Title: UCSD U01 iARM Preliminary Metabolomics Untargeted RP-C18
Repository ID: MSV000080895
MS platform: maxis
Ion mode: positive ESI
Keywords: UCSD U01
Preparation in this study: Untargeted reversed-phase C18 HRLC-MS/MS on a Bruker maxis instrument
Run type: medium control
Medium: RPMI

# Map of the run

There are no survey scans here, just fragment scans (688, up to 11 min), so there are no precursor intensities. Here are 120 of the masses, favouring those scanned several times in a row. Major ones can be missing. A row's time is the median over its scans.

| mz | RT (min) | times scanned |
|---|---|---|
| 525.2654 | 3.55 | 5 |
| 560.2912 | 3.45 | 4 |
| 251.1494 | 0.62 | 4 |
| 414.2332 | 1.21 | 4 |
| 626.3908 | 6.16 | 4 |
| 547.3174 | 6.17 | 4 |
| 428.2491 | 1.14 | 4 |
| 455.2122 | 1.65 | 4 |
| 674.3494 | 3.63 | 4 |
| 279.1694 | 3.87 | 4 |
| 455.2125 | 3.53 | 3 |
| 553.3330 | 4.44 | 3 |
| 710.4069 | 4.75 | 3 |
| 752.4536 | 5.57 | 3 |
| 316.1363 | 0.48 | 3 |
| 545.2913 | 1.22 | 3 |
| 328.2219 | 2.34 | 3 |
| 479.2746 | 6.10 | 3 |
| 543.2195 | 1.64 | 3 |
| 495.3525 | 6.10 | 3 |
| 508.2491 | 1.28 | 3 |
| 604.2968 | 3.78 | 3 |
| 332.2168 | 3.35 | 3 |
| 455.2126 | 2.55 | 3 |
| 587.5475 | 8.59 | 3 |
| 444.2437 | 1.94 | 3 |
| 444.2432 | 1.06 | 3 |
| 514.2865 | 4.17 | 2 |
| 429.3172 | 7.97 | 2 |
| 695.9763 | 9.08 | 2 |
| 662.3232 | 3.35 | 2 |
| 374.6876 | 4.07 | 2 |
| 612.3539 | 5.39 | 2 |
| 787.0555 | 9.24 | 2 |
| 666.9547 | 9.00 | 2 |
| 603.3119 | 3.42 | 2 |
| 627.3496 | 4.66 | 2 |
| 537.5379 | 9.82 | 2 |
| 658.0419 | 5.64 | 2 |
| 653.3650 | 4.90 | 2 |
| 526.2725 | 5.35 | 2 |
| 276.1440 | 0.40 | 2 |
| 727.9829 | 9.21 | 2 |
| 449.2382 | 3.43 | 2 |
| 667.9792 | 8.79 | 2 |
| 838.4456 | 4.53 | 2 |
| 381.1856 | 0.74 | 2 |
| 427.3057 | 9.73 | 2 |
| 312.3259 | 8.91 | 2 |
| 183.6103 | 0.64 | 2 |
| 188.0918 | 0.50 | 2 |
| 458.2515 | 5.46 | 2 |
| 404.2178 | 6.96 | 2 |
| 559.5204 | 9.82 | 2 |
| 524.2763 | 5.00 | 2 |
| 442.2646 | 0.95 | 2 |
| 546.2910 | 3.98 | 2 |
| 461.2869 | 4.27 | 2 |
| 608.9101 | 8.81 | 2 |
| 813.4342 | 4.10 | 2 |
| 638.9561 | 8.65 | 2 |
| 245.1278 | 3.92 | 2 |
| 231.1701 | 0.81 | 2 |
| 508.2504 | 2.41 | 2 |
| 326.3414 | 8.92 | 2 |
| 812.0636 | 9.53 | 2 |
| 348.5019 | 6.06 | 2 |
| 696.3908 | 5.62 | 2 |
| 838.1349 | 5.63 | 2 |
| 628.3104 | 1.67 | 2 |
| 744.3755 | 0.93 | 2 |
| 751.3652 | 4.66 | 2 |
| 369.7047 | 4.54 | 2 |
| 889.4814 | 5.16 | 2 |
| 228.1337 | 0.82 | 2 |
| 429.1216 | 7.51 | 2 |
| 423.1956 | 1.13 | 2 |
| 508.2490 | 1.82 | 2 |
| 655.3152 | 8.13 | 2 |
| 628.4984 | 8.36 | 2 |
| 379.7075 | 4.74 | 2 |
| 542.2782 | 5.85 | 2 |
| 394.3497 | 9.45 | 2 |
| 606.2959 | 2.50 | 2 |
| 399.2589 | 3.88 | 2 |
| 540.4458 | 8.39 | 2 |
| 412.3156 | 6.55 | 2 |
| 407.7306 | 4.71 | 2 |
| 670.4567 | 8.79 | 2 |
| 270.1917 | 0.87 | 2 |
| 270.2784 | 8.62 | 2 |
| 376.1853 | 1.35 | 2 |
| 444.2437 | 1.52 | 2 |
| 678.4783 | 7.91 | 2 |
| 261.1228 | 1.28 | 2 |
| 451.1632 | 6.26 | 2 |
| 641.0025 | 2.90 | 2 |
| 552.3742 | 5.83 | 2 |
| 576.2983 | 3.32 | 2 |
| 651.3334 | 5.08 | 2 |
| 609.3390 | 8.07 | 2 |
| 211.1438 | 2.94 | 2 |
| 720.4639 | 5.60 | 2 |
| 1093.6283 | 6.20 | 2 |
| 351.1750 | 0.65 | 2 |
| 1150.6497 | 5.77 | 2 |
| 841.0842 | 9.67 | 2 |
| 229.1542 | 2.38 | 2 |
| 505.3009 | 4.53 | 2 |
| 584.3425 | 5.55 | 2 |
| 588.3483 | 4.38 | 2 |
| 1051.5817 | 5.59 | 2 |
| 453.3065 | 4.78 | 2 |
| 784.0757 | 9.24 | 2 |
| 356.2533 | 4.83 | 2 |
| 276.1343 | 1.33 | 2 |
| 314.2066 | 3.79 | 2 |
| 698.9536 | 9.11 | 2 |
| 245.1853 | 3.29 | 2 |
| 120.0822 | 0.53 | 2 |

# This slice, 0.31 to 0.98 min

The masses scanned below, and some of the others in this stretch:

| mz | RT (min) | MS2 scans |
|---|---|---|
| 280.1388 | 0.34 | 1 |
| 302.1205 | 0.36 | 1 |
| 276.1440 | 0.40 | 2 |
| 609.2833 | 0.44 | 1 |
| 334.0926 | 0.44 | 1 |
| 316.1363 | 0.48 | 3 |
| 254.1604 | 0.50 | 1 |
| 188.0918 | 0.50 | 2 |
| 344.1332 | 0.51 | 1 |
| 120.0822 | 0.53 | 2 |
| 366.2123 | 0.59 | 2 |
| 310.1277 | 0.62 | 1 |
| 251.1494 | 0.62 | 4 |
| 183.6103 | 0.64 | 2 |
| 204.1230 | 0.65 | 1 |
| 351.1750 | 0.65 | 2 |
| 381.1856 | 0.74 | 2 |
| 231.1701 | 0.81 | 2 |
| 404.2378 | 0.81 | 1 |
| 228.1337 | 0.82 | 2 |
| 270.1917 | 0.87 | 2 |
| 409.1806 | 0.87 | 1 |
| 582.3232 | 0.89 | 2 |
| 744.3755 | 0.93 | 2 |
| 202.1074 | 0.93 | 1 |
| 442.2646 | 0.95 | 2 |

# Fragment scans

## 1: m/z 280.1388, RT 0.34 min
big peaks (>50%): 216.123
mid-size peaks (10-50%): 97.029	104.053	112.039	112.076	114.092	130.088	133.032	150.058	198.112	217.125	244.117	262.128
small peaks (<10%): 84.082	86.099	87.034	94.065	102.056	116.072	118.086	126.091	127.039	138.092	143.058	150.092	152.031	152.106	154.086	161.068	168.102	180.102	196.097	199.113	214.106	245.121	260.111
Likely formula C11H21NO7 ([M+H]+, ion C11H22NO7+). Likely class: Carboxylic acids and derivatives.
Annotated peaks: m/z 262.128 C11H20NO6+ loss of H2O; m/z 244.117 C11H18NO5+ loss of 2 H2O; m/z 216.123 C10H18NO4+ loss of CH2O2 + H2O; m/z 214.106 C10H16NO4+; m/z 198.112 C10H16NO3+; m/z 196.097 C10H14NO3+; m/z 180.102 C10H14NO2+; m/z 168.102 C9H14NO2+; m/z 154.086 C8H12NO2+; m/z 150.092 C9H12NO+; m/z 138.092 C8H12NO+; m/z 130.088 C6H12NO2+ loss of C5H10O5; m/z 127.039 C6H7O3+; m/z 126.091 C7H12NO+ loss of C4H10O6; m/z 118.086 C5H12NO2+ loss of C6H10O5; m/z 116.072 C5H10NO2+ loss of C6H12O5; m/z 114.092 C6H12NO+ loss of C5H10O6; m/z 112.076 C6H10NO+ loss of C5H12O6; m/z 112.039 C5H6NO2+; m/z 102.056 C4H8NO2+ loss of C7H14O5; m/z 97.029 C5H5O2+; m/z 94.065 C6H8N+; m/z 84.082 C5H10N+ loss of C6H12O7
Candidates for C11H21NO7 [M+H]+, with the chance of each: CC(C)C(NCC(=O)C(O)C(O)C(O)CO)C(=O)O: 0.22; N-(1-Deoxy-1-fructosyl)valine, CC(C)C(NCC1(O)OC(CO)C(O)C1O)C(=O)O: 0.20; N-(1-deoxy-fructopyranos-1-yl)-valine betaine, CC(C)C(NCC1(O)OCC(O)C(O)C1O)C(=O)O: 0.19; CC(C)C(NC(C=O)C(O)C(O)C(O)CO)C(=O)O: 0.08; none of these: 0.31

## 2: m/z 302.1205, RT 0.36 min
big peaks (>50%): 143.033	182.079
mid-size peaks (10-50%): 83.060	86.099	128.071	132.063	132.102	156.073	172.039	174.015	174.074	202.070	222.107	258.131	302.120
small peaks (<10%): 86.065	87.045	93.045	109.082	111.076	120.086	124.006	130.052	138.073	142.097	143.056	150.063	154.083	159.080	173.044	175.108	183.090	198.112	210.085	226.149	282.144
Appears at about the same time as scan 1, and the two masses fit one molecule, C11H21NO7, as [M+H]+ there and [M+Na]+ here. So this ion is probably C11H21NNaO7+.
Annotated peaks: m/z 302.120 precursor; m/z 258.131 C10H21NNaO5+ loss of CO2; m/z 182.079 C7H13NNaO3+ loss of C4H8O4; m/z 175.108 C10H16NaO+ loss of CH5NO6; m/z 174.074 C5H13NNaO4+ loss of C6H8O3; m/z 154.083 C6H13NNaO2+ loss of C5H8O5; m/z 132.102 C6H14NO2+ loss of C5H7NaO5; m/z 130.052 C5H8NO3+ loss of C6H13NaO4; m/z 128.071 C6H10NO2+ loss of C5H11NaO5; m/z 87.045 C4H7O2+

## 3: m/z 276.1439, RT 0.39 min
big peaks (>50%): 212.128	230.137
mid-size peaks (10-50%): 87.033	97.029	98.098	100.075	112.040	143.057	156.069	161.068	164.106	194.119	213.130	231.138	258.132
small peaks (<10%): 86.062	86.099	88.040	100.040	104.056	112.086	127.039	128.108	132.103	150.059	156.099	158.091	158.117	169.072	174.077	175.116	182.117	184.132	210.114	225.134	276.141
The ion is C12H22NO6+. Likely class: Carboxylic acids and derivatives.
Annotated peaks: m/z 258.132 C12H20NO5+ loss of H2O; m/z 230.137 C11H20NO4+ loss of CH2O2; m/z 212.128 C11H18NO3+ loss of CH2O2 + H2O; m/z 210.114 C11H16NO3+; m/z 194.119 C11H16NO2+; m/z 184.132 C10H18NO2+ loss of C2H4O4; m/z 182.117 C10H16NO2+ loss of C2H6O4; m/z 174.077 C7H12NO4+ loss of C5H10O2; m/z 169.072 C5H13O6+ loss of C7H9N; m/z 164.106 C10H14NO+; m/z 158.117 C8H16NO2+ loss of C4H6O4; m/z 132.103 C6H14NO2+ loss of C6H8O4; m/z 128.108 C7H14NO+ loss of C5H8O5; m/z 127.039 C6H7O3+ loss of C6H15NO3; m/z 112.040 C5H6NO2+ loss of C7H16O4; m/z 100.075 C5H10NO+ loss of C7H12O5; m/z 100.040 C4H6NO2+ loss of C8H16O4; m/z 98.098 C6H12N+ loss of C6H10O6; m/z 97.029 C5H5O2+ loss of C7H17NO4; m/z 88.040 C3H6NO2+ loss of C9H16O4; m/z 86.062 C4H8NO+ loss of C8H14O5
Candidates for C12H23NO7 [M+H-H2O]+, with the chance of each: CC(C)CC(NCC(=O)C(O)C(O)C(O)CO)C(=O)O: 0.17; CC(C)CC(NC(C=O)C(O)C(O)C(O)CO)C(=O)O: 0.16; none of these: 0.67

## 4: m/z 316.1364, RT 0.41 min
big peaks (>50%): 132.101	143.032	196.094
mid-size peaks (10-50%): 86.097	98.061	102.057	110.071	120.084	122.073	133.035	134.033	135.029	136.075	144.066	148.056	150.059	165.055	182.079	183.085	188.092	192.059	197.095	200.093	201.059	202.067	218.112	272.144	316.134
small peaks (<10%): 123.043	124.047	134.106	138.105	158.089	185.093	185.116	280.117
Tentatively CC(C)CC(NC(C=O)C(O)C(O)C(O)CO)C(=O)O or a related isomer (C12H23NO7, [M+Na]+). A better scan would help confirm this.
Annotated peaks: m/z 200.093 C9H14NO4+; m/z 196.094 C8H15NNaO3+ loss of C4H8O4; m/z 183.085 C6H15O6+ loss of C6H8NNaO; m/z 182.079 C7H13NNaO3+ loss of C5H10O4; m/z 165.055 C9H9O3+; m/z 144.066 C6H10NO3+ loss of C6H13NaO4; m/z 143.032 C4H8NaO4+ loss of C8H15NO3; m/z 136.075 C6H11NNaO+ loss of C6H12O6; m/z 135.029 C4H7O5+ loss of C8H16NNaO2; m/z 132.101 C6H14NO2+ loss of C6H9NaO5; m/z 102.057 C4H8NO2+; m/z 98.061 C5H8NO+; m/z 86.097 C5H12N+
Candidates for C12H23NO7 [M+Na]+, with the chance of each: CC(C)CC(NC(C=O)C(O)C(O)C(O)CO)C(=O)O: 0.24; CCC(C)C(NC(C=O)C(O)C(O)C(O)CO)C(=O)O (in silico): 0.05; none of these: 0.71

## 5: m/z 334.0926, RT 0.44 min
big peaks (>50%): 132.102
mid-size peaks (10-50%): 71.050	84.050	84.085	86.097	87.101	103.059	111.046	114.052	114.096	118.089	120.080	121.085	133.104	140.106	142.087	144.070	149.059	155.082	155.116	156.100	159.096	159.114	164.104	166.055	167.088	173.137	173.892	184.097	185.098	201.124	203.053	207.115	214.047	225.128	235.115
Small ions: 111.046 C6H7O2+, 86.097 C5H12N+. Commonly read as 86.097 (leucine or isoleucine immonium), though other structures fit.

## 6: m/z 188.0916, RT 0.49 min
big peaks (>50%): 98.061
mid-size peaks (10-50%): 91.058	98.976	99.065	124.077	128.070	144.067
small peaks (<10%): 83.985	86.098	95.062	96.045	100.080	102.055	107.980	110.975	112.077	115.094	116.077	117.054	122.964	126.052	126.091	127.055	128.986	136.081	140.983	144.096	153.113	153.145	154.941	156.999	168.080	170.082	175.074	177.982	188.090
Likely formula C8H13NO4 ([M+H]+, ion C8H14NO4+).
Annotated peaks: m/z 188.090 precursor; m/z 170.082 C8H12NO3+ loss of H2O; m/z 144.067 C6H10NO3+ loss of C2H4O; m/z 128.070 C6H10NO2+ loss of C2H4O2; m/z 126.091 C7H12NO+ loss of CH2O3; m/z 124.077 C7H10NO+ loss of CH2O2 + H2O; m/z 117.054 C5H9O3+ loss of C3H5NO; m/z 112.077 C6H10NO+ loss of C2H4O3; m/z 102.055 C4H8NO2+ loss of C4H6O2; m/z 98.061 C5H8NO+ loss of C3H6O3; m/z 96.045 C5H6NO+ loss of C3H8O3; m/z 86.098 C5H12N+ loss of C3H2O4
Candidates for C8H13NO4 [M+H]+, with the chance of each: C=NC1=CC(O)(C(C)O)C(O)C1O: 0.10; none of these: 0.90

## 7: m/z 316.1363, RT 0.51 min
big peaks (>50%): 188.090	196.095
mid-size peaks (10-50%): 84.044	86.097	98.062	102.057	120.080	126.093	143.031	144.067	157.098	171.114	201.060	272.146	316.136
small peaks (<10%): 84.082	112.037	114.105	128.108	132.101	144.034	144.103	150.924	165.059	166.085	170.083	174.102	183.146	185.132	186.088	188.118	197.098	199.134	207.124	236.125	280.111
Tentatively CC(C)CC(NC(C=O)C(O)C(O)C(O)CO)C(=O)O or a related isomer (C12H23NO7, [M+Na]+). A better scan would help confirm this.
Annotated peaks: m/z 316.136 precursor; m/z 272.146 C11H23NNaO5+ loss of CO2; m/z 236.125 C11H19NNaO3+ loss of CH4O4; m/z 207.124 C9H19O5+ loss of C3H4NNaO2; m/z 199.134 C11H19O3+ loss of CH4NNaO4; m/z 196.095 C8H15NNaO3+ loss of C4H8O4; m/z 170.083 C8H12NO3+; m/z 144.103 C7H14NO2+ loss of C5H9NaO5; m/z 144.067 C6H10NO3+ loss of C6H13NaO4; m/z 143.031 C4H8NaO4+ loss of C8H15NO3; m/z 132.101 C6H14NO2+ loss of C6H9NaO5; m/z 128.108 C7H14NO+ loss of C5H9NaO6; m/z 126.093 C7H12NO+ loss of C5H11NaO6; m/z 112.037 C3H7NNaO2+; m/z 102.057 C4H8NO2+; m/z 98.062 C5H8NO+; m/z 86.097 C5H12N+; m/z 84.082 C5H10N+; m/z 84.044 C4H6NO+
Candidates for C12H23NO7 [M+Na]+, with the chance of each: CC(C)CC(NC(C=O)C(O)C(O)C(O)CO)C(=O)O: 0.19; CCC(C)C(NC(C=O)C(O)C(O)C(O)CO)C(=O)O (in silico): 0.04; none of these: 0.77

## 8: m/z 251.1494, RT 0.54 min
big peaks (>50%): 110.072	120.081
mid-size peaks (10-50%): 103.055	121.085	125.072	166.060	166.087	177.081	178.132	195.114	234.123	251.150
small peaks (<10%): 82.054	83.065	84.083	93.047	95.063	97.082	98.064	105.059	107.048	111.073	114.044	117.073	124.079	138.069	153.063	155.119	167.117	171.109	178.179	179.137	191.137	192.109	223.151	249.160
Likely formula C12H18N4O2 ([M+H]+, ion C12H19N4O2+). Likely class: Carboxylic acids and derivatives. A better scan would help confirm this.
Annotated peaks: m/z 251.150 precursor; m/z 234.123 C12H16N3O2+ loss of NH3; m/z 195.114 C10H15N2O2+ loss of C2H4N2; m/z 167.117 C9H15N2O+ loss of C3H4N2O; m/z 166.087 C9H12NO2+ loss of C3H7N3; m/z 155.119 C8H15N2O+ loss of C4H4N2O; m/z 125.072 C6H9N2O+ loss of C6H10N2O; m/z 120.081 C8H10N+ loss of C4H9N3O2; m/z 110.072 C5H8N3+ loss of C7H11NO2; m/z 103.055 C8H7+ loss of C4H12N4O2; m/z 93.047 C5H5N2+ loss of C7H14N2O2
Candidates for C12H18N4O2 [M+H]+, with the chance of each: Cyclo(histidyl-leucyl), CC(C)CC1NC(=O)C(Cc2cnc[nH]2)NC1=O: 0.28; none of these: 0.72

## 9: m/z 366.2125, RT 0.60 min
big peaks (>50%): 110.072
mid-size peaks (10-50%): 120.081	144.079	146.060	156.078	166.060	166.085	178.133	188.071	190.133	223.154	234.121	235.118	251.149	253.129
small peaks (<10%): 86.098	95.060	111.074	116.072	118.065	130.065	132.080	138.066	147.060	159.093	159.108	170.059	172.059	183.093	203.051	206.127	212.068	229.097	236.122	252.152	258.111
Tentatively CC(C)CC(N)C(=O)NC(Cc1cnc[nH]1)C(=O)N1CCCC1C(=O)O or a related isomer (C17H27N5O4, [M+H]+).
Annotated peaks: m/z 253.129 C11H17N4O3+ loss of C6H11NO; m/z 251.149 C12H19N4O2+ loss of C5H9NO2; m/z 235.118 C11H15N4O2+ loss of C6H13NO2; m/z 234.121 C7H16N5O4+ loss of C10H12; m/z 223.154 C11H19N4O+ loss of C6H9NO3; m/z 188.071 C11H10NO2+ loss of C6H18N4O2; m/z 183.093 C12H11N2+; m/z 178.133 C10H16N3+ loss of C7H12N2O4; m/z 166.085 C4H12N3O4+; m/z 166.060 C7H8N3O2+; m/z 156.078 C6H10N3O2+; m/z 146.060 C9H8NO+; m/z 138.066 C6H8N3O+; m/z 120.081 C8H10N+; m/z 116.072 C5H10NO2+; m/z 110.072 C5H8N3+; m/z 86.098 C5H12N+
Candidates for C17H27N5O4 [M+H]+, with the chance of each: CC(C)CC(N)C(=O)NC(Cc1cnc[nH]1)C(=O)N1CCCC1C(=O)O: 0.20; CCC(C)C(N)C(=O)NC(Cc1cnc[nH]1)C(=O)N1CCCC1C(=O)O: 0.12; none of these: 0.68

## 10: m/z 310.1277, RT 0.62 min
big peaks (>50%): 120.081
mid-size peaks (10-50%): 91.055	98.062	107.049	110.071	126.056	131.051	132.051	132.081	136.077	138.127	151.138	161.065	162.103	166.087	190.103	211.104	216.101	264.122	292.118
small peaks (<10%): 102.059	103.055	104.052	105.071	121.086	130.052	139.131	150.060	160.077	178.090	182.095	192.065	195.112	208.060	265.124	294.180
Ion formula probably C15H20NO6+.
Annotated peaks: m/z 292.118 C15H18NO5+ loss of H2O; m/z 264.122 C14H18NO4+ loss of CH2O2; m/z 216.101 C13H14NO2+ loss of C2H6O4; m/z 208.060 C10H10NO4+ loss of C5H10O2; m/z 192.065 C10H10NO3+ loss of C5H10O3; m/z 182.095 C13H12N+; m/z 166.087 C9H12NO2+ loss of C6H8O4; m/z 160.077 C10H10NO+ loss of C5H10O5; m/z 138.127 C9H16N+ loss of C6H4O6; m/z 136.077 C8H10NO+ loss of C7H10O5; m/z 132.081 C9H10N+ loss of C6H10O6; m/z 131.051 C9H7O+ loss of C6H13NO5; m/z 130.052 C5H8NO3+ loss of C10H12O3; m/z 126.056 C6H8NO2+ loss of C9H12O4; m/z 120.081 C8H10N+ loss of C7H10O6; m/z 107.049 C7H7O+; m/z 105.071 C8H9+; m/z 103.055 C8H7+; m/z 98.062 C5H8NO+; m/z 91.055 C7H7+

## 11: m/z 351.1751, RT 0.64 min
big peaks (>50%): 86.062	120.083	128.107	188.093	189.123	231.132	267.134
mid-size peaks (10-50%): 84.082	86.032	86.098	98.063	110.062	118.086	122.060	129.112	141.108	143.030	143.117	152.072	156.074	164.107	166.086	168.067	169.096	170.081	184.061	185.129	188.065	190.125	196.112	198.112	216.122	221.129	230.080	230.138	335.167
Precursor loses C6H10O5 to 189.123. Small ions: 118.086 C5H12NO2+, 110.062 C6H8NO+, 86.098 C5H12N+, 86.062 C4H8NO+, 84.082 C5H10N+. Commonly read as 86.098 (leucine or isoleucine immonium), 84.082 (lysine or pipecolate immonium), though other structures fit.

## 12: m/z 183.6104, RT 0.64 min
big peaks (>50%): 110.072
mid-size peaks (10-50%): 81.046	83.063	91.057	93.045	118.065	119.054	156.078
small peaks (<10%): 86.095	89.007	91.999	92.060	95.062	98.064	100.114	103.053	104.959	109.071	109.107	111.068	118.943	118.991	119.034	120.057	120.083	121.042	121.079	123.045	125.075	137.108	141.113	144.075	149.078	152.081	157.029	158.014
No annotation.

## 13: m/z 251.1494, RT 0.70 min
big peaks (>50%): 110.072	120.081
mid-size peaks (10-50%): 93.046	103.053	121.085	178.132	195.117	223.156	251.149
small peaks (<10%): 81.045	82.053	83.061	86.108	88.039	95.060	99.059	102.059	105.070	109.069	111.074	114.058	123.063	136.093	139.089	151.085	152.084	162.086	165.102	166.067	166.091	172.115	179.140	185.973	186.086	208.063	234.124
The ion is C12H19N4O2+. Likely class: Carboxylic acids and derivatives. A better scan would help confirm this.
Annotated peaks: m/z 251.149 precursor; m/z 234.124 C12H16N3O2+ loss of NH3; m/z 223.156 C11H19N4O+ loss of CO; m/z 165.102 C9H13N2O+ loss of C3H6N2O; m/z 139.089 C7H11N2O+ loss of C5H8N2O; m/z 120.081 C8H10N+ loss of C4H9N3O2; m/z 110.072 C5H8N3+ loss of C7H11NO2; m/z 105.070 C8H9+ loss of C4H10N4O2; m/z 103.053 C8H7+ loss of C4H12N4O2; m/z 95.060 C5H7N2+ loss of C7H12N2O2; m/z 93.046 C5H5N2+ loss of C7H14N2O2; m/z 88.039 C3H6NO2+ loss of C9H13N3; m/z 83.061 C4H7N2+ loss of C8H12N2O2; m/z 81.045 C4H5N2+ loss of C8H14N2O2
Candidates, with the chance of each: Histidinyl-Isoleucine, CCC(C)C(NC(=O)C(N)Cc1c[nH]cn1)C(=O)O as [M+H-H2O]+: 0.26; Cyclo(histidyl-leucyl), CC(C)CC1NC(=O)C(Cc2cnc[nH]2)NC1=O as [M+H]+: 0.17; Histidinyl-Leucine, CC(C)CC(NC(=O)C(N)Cc1c[nH]cn1)C(=O)O as [M+H-H2O]+: 0.04; none of these: 0.53

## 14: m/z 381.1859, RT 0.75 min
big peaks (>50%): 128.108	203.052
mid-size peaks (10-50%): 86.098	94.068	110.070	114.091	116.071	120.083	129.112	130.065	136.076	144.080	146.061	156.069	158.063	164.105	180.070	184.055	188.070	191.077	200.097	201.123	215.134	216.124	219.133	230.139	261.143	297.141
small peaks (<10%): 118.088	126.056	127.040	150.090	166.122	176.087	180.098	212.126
Ion formula probably C15H29N2O9+. This spectrum alone may not be enough to confirm it.
Annotated peaks: m/z 261.143 C11H21N2O5+ loss of C4H8O4; m/z 230.139 C11H20NO4+ loss of C4H9NO5; m/z 219.133 C9H19N2O4+ loss of C6H10O5; m/z 216.124 C10H18NO4+ loss of C5H11NO5; m/z 201.123 C9H17N2O3+ loss of C6H12O6; m/z 188.070 C11H10NO2+; m/z 166.122 C10H16NO+; m/z 146.061 C9H8NO+; m/z 144.080 C10H10N+; m/z 136.076 C8H10NO+; m/z 130.065 C9H8N+; m/z 128.108 C7H14NO+; m/z 127.040 C6H7O3+; m/z 126.056 C6H8NO2+; m/z 120.083 C8H10N+; m/z 118.088 C5H12NO2+; m/z 116.071 C5H10NO2+; m/z 114.091 C6H12NO+; m/z 86.098 C5H12N+

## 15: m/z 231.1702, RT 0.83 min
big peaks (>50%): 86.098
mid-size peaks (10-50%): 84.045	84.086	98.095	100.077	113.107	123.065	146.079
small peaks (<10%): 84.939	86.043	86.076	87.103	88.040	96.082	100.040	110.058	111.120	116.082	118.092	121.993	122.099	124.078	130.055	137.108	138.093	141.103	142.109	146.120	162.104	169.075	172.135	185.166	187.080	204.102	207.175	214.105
Ion formula probably C11H23N2O3+.
Annotated peaks: m/z 185.166 C10H21N2O+ loss of CH2O2; m/z 172.135 C9H18NO2+ loss of C2H5NO; m/z 141.103 C7H13N2O+ loss of C4H10O2; m/z 138.093 C8H12NO+; m/z 137.108 C8H13N2+; m/z 124.078 C7H10NO+; m/z 113.107 C6H13N2+ loss of C5H10O3; m/z 100.077 C5H10NO+ loss of C6H13NO2; m/z 100.040 C4H6NO2+ loss of C7H17NO; m/z 98.095 C6H12N+ loss of C5H11NO3; m/z 96.082 C6H10N+ loss of C5H13NO3; m/z 88.040 C3H6NO2+ loss of C8H17NO; m/z 86.098 C5H12N+ loss of C6H11NO3; m/z 84.045 C4H6NO+ loss of C7H17NO2

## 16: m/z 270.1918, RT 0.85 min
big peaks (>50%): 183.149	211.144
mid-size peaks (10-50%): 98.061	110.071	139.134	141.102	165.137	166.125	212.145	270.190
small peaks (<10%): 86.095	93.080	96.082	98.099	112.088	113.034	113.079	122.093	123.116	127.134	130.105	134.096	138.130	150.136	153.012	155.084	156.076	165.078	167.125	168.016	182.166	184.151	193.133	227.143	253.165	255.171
Tentatively cyclo(L-Leu-Arg), CC(C)CC1NC(=O)C(CCCNC(=N)N)NC1=O or a related isomer (C12H23N5O2, [M+H]+). Likely class: Carboxylic acids and derivatives.
Annotated peaks: m/z 270.190 precursor; m/z 253.165 C12H21N4O2+ loss of NH3; m/z 211.144 C11H19N2O2+ loss of CH5N3; m/z 193.133 C11H17N2O+ loss of CH7N3O; m/z 183.149 C10H19N2O+ loss of C2H5N3O; m/z 182.166 C10H20N3+ loss of C2H4N2O2; m/z 166.125 C10H16NO+ loss of C2H8N4O; m/z 165.137 C5H17N4O2+ loss of C7H7N; m/z 156.076 C6H10N3O2+ loss of C6H14N2; m/z 141.102 C7H13N2O+ loss of C5H11N3O; m/z 138.130 C9H16N+ loss of C3H8N4O2; m/z 134.096 C9H12N+ loss of C3H12N4O2; m/z 122.093 C3H12N3O2+ loss of C9H12N2; m/z 113.034 C4H5N2O2+ loss of C8H19N3; m/z 112.088 C5H10N3+ loss of C7H14N2O2; m/z 110.071 C5H8N3+ loss of C7H16N2O2; m/z 98.061 C5H8NO+ loss of C7H16N4O; m/z 96.082 C6H10N+ loss of C6H14N4O2

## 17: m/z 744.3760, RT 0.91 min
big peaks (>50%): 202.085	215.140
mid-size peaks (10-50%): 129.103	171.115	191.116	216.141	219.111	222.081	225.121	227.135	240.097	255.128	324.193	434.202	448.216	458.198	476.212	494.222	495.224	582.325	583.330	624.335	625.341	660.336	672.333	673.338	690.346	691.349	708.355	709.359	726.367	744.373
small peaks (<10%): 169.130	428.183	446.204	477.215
Precursor loses H2O to 726.367, 2 H2O to 708.355, 3 H2O to 690.346, C6H10O5 to 582.325.

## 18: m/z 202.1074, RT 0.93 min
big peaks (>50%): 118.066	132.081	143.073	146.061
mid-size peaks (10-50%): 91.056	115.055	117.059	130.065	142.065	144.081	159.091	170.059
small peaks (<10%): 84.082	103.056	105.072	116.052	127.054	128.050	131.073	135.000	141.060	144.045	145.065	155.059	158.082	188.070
Unassigned.

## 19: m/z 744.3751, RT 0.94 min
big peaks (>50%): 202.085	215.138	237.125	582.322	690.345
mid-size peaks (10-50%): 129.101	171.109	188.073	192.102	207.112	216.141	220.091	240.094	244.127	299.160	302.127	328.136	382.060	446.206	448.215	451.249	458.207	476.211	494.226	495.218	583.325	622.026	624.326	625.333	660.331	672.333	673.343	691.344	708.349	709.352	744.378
Precursor loses 3 H2O to 690.345, C6H10O5 to 582.322.

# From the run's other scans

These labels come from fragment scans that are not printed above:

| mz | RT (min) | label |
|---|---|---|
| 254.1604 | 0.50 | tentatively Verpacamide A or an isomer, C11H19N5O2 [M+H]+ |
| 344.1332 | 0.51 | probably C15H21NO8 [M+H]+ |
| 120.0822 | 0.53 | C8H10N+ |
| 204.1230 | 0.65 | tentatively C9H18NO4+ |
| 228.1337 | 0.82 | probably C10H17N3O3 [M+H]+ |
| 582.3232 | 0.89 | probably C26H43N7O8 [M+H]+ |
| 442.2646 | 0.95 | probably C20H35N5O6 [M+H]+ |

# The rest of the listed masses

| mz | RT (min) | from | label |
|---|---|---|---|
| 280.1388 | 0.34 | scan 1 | probably C11H21NO7 [M+H]+ |
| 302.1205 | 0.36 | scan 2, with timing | probably [M+Na]+ of the molecule that gives 280.1388 (C11H21NO7) |
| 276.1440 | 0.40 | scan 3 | C12H22NO6+ |
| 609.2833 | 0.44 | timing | probably [2M+Na]+ of the molecule that gives 316.1363 (tentatively CC(C)CC(NC(C=O)C(O)C(O)C(O)CO)C(=O)O or an isomer) |
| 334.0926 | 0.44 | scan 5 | unknown |
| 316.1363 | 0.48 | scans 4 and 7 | tentatively CC(C)CC(NC(C=O)C(O)C(O)C(O)CO)C(=O)O or an isomer, C12H23NO7 [M+Na]+ |
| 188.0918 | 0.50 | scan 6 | probably C8H13NO4 [M+H]+ |
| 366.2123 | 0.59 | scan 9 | tentatively CC(C)CC(N)C(=O)NC(Cc1cnc[nH]1)C(=O)N1CCCC1C(=O)O or an isomer, C17H27N5O4 [M+H]+ |
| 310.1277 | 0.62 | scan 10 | tentatively C15H20NO6+ |
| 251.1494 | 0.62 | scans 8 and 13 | probably C12H18N4O2 [M+H]+ |
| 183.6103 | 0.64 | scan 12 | unknown |
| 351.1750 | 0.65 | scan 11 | unknown |
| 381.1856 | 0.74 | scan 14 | tentatively C15H29N2O9+ |
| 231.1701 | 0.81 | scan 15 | tentatively C11H23N2O3+ |
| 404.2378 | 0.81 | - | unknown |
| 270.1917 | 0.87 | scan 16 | tentatively cyclo(L-Leu-Arg) or an isomer, C12H23N5O2 [M+H]+ |
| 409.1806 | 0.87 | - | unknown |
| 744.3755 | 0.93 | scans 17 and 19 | unknown |
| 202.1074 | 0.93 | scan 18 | unknown |

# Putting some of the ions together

- At 0.34 min, 2 masses probably come from one molecule, C11H21NO7: 280.1388 [M+H]+ and 302.1205 [M+Na]+.
- At 0.48 min, 2 masses probably come from one molecule, tentatively CC(C)CC(NC(C=O)C(O)C(O)C(O)CO)C(=O)O or an isomer (C12H23NO7): 316.1363 [M+Na]+ and 609.2833 [2M+Na]+.